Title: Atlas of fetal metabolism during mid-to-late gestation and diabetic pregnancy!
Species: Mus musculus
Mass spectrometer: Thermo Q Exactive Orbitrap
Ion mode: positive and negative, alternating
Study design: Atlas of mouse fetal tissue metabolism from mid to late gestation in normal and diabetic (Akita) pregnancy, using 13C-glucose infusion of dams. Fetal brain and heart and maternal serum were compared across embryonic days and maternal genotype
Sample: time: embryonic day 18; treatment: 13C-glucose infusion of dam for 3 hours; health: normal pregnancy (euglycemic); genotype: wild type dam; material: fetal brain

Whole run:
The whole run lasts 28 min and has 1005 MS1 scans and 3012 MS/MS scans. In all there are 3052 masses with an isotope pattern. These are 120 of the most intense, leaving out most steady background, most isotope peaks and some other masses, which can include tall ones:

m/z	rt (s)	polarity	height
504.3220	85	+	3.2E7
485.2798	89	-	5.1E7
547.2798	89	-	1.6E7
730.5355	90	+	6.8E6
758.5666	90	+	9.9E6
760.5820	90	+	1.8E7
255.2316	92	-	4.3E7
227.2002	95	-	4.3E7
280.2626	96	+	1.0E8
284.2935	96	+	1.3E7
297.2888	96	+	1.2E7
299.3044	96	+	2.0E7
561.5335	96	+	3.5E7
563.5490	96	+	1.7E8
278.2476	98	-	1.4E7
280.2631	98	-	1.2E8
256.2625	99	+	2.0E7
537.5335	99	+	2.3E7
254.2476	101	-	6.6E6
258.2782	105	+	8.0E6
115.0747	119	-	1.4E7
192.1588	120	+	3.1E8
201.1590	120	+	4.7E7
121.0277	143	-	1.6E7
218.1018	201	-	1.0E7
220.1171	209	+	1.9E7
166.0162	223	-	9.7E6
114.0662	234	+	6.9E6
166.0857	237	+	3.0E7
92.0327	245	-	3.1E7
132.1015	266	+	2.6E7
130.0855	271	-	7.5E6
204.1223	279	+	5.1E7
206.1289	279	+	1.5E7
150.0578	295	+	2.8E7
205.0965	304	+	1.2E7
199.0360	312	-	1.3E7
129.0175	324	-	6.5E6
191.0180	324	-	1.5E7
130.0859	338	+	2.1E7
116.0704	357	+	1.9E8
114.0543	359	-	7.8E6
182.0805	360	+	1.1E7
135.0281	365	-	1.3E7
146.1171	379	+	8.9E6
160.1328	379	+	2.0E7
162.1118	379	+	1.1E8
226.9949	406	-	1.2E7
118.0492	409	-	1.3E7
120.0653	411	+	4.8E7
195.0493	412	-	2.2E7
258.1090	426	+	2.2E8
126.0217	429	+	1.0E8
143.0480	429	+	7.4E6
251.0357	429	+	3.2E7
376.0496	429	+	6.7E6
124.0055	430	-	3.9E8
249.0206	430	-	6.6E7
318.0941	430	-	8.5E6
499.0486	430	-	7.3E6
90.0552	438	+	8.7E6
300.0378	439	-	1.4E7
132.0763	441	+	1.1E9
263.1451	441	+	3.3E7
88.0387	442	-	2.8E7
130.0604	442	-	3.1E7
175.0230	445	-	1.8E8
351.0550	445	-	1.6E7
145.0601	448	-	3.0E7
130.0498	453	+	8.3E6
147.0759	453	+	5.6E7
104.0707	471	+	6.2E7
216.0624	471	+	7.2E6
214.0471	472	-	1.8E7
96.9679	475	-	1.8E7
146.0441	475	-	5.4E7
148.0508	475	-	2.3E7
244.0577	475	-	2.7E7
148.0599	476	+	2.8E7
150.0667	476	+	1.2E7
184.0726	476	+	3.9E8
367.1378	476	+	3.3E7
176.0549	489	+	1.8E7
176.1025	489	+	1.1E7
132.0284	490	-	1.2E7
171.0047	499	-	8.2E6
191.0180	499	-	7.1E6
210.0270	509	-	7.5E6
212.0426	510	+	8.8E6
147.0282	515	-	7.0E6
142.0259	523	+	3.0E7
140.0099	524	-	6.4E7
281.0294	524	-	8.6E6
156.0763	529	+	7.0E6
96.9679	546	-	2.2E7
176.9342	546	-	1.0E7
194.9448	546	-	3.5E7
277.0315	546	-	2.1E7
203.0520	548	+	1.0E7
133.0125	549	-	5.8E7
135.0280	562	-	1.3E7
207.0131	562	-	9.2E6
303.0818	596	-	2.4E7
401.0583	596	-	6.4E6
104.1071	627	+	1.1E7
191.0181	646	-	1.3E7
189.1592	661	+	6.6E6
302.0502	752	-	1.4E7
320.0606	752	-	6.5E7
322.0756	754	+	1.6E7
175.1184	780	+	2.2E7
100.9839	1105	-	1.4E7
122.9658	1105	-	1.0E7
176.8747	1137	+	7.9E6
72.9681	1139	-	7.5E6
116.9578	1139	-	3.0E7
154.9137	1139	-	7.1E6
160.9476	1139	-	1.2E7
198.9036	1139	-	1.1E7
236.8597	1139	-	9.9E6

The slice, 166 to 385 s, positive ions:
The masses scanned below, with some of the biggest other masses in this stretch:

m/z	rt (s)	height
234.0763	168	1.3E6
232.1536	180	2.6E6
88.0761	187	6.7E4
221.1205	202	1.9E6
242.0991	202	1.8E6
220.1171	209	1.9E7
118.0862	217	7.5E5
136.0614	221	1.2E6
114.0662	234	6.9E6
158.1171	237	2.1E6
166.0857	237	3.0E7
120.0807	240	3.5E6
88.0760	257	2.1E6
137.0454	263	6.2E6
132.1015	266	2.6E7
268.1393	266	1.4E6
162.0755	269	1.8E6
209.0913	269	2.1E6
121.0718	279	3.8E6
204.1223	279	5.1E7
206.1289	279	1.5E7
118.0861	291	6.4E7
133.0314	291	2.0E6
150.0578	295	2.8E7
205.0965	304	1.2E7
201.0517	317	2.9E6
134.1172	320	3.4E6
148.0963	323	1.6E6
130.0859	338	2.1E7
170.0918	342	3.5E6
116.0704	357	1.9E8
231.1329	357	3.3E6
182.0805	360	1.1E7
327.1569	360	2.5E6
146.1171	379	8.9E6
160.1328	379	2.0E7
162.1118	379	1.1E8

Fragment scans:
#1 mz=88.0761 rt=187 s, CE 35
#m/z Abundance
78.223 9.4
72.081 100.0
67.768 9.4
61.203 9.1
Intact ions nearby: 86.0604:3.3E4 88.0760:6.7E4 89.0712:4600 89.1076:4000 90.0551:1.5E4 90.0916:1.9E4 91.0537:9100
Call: The ion is C4H10NO+. This scan alone may not settle the call.

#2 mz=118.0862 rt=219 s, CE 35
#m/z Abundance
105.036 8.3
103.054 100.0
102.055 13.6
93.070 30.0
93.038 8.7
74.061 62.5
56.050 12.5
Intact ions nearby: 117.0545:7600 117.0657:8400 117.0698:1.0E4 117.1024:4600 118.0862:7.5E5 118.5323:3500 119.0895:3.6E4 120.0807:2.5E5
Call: The ion is C5H12NO2+. Some main peaks are unassigned, so the spectrum may be mixed.

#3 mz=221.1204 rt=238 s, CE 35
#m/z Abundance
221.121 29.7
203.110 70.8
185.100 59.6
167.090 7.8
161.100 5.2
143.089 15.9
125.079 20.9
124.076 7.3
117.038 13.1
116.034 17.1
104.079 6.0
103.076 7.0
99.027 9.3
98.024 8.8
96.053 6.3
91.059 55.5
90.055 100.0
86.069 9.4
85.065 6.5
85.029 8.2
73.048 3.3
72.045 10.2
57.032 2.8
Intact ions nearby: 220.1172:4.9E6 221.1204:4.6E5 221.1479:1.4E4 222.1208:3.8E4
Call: The ion is C9H18NO5+. What was isolated is the M+1 isotope of that ion.

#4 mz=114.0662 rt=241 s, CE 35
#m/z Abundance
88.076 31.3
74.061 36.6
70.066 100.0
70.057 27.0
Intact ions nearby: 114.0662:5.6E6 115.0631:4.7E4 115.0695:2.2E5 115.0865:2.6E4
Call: C4H8N3O+; most likely C4H7N3O as [M+H]+. No structure assigned.

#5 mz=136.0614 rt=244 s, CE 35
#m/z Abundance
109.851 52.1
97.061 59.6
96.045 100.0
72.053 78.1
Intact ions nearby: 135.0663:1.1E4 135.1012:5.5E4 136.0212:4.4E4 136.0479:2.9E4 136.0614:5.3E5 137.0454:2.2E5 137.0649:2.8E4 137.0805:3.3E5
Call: Ion formula probably C5H6N5+. Some main peaks are unassigned, so the spectrum may be mixed.

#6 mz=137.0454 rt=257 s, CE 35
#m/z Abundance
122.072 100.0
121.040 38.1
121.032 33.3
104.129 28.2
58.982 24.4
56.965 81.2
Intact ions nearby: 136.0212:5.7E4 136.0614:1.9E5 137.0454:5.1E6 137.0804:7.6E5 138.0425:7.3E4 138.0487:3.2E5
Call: Ion formula probably C5H5N4O+. This scan alone may not settle the call. Some main peaks are unassigned, so the spectrum may be mixed.

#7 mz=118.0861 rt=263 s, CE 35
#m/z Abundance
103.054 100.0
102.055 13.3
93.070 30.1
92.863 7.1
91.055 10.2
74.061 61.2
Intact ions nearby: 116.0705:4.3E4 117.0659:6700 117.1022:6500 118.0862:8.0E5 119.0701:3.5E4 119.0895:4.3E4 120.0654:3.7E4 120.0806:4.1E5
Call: The ion is C5H12NO2+. Some main peaks are unassigned, so the spectrum may be mixed.

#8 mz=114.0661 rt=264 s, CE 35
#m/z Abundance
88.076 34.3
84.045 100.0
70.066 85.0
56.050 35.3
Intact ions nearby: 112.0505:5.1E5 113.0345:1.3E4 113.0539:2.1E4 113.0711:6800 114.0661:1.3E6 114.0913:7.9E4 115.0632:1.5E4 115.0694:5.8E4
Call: Ion formula probably C4H8N3O+. This scan alone may not settle the call.

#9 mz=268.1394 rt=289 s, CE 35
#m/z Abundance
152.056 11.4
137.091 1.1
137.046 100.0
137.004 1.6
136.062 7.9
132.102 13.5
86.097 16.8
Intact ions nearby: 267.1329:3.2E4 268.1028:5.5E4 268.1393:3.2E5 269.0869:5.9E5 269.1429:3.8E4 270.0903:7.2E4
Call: C11H18N5O3+; most likely C11H17N5O3 as [M+H]+. No structure assigned. Class: Carboxylic acids and derivatives.
Annotated peaks:
  86.097 C5H12N+ (loss of C6H6N4O3)
  132.102 C6H14NO2+ (loss of C5H4N4O)
  136.062 C5H6N5+ (loss of C6H12O3)
  137.046 C5H5N4O+ (loss of C6H13NO2)
  152.056 C5H6N5O+ (loss of C6H12O2)

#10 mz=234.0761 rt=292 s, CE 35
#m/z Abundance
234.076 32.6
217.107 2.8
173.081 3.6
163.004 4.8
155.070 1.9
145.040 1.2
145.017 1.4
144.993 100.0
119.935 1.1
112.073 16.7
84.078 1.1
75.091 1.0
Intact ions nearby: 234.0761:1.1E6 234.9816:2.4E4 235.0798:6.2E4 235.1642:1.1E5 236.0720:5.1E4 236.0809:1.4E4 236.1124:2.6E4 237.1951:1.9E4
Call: C7H17NNaO4S+; most likely C7H17NO4S as [M+Na]+. No structure assigned. Class: Organic sulfonic acids and derivatives.
Structure candidates for C7H17NO4S [M+Na]+, most likely first:
  C[N+](C)(CCO)CCCS(=O)(=O)[O-], p=0.32
  none of these, p=0.68
Annotated peaks:
  112.073 C4H11NNaO+ (loss of C3H6O3S)
  144.993 C3H6NaO3S+ (loss of C4H11NO)
  163.004 C3H8NaO4S+ (loss of C4H9N)
  234.076 C7H17NNaO4S+ (precursor)

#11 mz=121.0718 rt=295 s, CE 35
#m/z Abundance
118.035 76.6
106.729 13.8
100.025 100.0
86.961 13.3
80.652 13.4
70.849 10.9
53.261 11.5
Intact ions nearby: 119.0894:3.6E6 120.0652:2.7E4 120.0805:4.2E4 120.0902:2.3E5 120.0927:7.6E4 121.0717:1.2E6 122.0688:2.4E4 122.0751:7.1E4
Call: Ion formula probably C2H9N4O2+. Some main peaks are unassigned, so the spectrum may be mixed.

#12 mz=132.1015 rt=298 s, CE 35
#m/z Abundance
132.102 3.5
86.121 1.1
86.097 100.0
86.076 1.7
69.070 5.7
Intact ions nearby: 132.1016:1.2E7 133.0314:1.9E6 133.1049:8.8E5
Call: C6H14NO2+; most likely C6H13NO2 as [M+H]+. No structure assigned. Class: Carboxylic acids and derivatives.
Annotated peaks:
  69.070 C5H9+ (loss of CH5NO2)
  86.097 C5H12N+ (loss of CH2O2)
  132.102 C6H14NO2+ (precursor)

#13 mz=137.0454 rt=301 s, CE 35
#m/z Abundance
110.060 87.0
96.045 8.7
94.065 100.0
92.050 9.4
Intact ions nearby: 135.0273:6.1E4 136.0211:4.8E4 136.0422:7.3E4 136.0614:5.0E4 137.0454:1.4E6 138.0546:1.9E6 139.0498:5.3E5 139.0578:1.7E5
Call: Ion formula probably C5H5N4O+. This scan alone may not settle the call. Some main peaks are unassigned, so the spectrum may be mixed.

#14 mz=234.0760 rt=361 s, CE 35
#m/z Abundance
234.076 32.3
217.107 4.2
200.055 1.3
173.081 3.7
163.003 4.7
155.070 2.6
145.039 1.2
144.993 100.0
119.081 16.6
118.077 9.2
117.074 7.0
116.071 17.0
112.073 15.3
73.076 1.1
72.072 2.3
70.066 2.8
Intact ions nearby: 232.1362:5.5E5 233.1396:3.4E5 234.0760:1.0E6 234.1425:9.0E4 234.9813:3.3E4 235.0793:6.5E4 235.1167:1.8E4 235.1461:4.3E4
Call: C7H17NNaO4S+; most likely C7H17NO4S as [M+Na]+. No structure assigned. Class: Organic sulfonic acids and derivatives.
Structure candidates for C7H17NO4S [M+Na]+, most likely first:
  C[N+](C)(CCO)CCCS(=O)(=O)[O-], p=0.37
  CCN(CCO)CCCS(=O)(=O)O (in silico), p=0.03
  none of these, p=0.60
Annotated peaks:
  112.073 C4H11NNaO+ (loss of C3H6O3S)
  116.071 C5H10NO2+
  144.993 C3H6NaO3S+ (loss of C4H11NO)
  163.003 C3H8NaO4S+ (loss of C4H9N)
  234.076 C7H17NNaO4S+ (precursor)

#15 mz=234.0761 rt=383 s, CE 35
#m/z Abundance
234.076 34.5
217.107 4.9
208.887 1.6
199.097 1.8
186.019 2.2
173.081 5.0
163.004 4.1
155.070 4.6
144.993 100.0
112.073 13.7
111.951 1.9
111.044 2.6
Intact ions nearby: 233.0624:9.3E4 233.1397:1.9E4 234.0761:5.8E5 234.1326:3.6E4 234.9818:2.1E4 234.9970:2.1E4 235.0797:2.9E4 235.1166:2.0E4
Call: [M+Na]+ of C7H17NO4S; best candidate, uncertain: C[N+](C)(CCO)CCCS(=O)(=O)[O-]. Class: Organic sulfonic acids and derivatives.
Structure candidates for C7H17NO4S [M+Na]+, most likely first:
  C[N+](C)(CCO)CCCS(=O)(=O)[O-], p=0.59
  none of these, p=0.41
Annotated peaks:
  112.073 C4H11NNaO+ (loss of C3H6O3S)
  144.993 C3H6NaO3S+ (loss of C4H11NO)
  163.004 C3H8NaO4S+ (loss of C4H9N)
  234.076 C7H17NNaO4S+ (precursor)

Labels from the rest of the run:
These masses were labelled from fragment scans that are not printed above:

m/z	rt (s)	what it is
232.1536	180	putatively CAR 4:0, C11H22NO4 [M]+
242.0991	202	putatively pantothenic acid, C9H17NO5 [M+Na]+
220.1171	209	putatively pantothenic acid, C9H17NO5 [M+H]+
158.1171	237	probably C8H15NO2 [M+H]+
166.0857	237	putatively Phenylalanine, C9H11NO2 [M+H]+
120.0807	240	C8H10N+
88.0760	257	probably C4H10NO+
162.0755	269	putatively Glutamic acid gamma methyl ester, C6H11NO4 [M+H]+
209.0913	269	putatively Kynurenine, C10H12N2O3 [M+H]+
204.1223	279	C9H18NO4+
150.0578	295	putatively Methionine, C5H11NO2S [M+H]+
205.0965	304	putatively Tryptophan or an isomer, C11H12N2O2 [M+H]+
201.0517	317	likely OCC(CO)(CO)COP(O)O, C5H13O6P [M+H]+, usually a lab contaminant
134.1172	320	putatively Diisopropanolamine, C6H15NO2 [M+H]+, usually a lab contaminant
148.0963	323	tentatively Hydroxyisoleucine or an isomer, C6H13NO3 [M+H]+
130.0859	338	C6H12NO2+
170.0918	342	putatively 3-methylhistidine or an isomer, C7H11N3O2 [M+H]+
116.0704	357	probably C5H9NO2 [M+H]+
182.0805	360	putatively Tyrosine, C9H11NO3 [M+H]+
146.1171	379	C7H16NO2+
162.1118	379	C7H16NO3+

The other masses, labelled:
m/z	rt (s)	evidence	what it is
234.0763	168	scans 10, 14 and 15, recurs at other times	tentatively C[N+](C)(CCO)CCCS(=O)(=O)[O-], C7H17NO4S [M+Na]+, usually a lab contaminant (perhaps background, or a peak's tail)
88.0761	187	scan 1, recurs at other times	probably C4H10NO+ (perhaps background, or a peak's tail)
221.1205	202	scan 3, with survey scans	probably an isotope peak of 220.1171
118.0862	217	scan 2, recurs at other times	probably C5H12NO2+ (the spectrum may be mixed) (perhaps background, or a peak's tail)
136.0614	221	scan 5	tentatively C5H6N5+ (the spectrum may be mixed)
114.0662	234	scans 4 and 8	probably C4H7N3O [M+H]+
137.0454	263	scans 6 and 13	tentatively C5H5N4O+ (the spectrum may be mixed)
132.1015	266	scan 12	probably C6H13NO2 [M+H]+
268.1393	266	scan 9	probably C11H17N5O3 [M+H]+
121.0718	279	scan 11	tentatively C2H9N4O2+ (the spectrum may be mixed)
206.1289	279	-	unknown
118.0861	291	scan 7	probably C5H12NO2+ (the spectrum may be mixed)
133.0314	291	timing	probably [M+H-NH3]+ of the molecule that gives 150.0578 (putatively Methionine)
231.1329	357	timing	probably [2M+H]+ of the molecule that gives 116.0704 (C5H9NO2)
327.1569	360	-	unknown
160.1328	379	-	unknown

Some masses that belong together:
- At 295 s, 2 masses probably come from one molecule, putatively Methionine (C5H11NO2S): 150.0578 [M+H]+ and 133.0314 [M+H-NH3]+.
- At 357 s, 2 masses probably come from one molecule, C5H9NO2: 116.0704 [M+H]+ and 231.1329 [2M+H]+.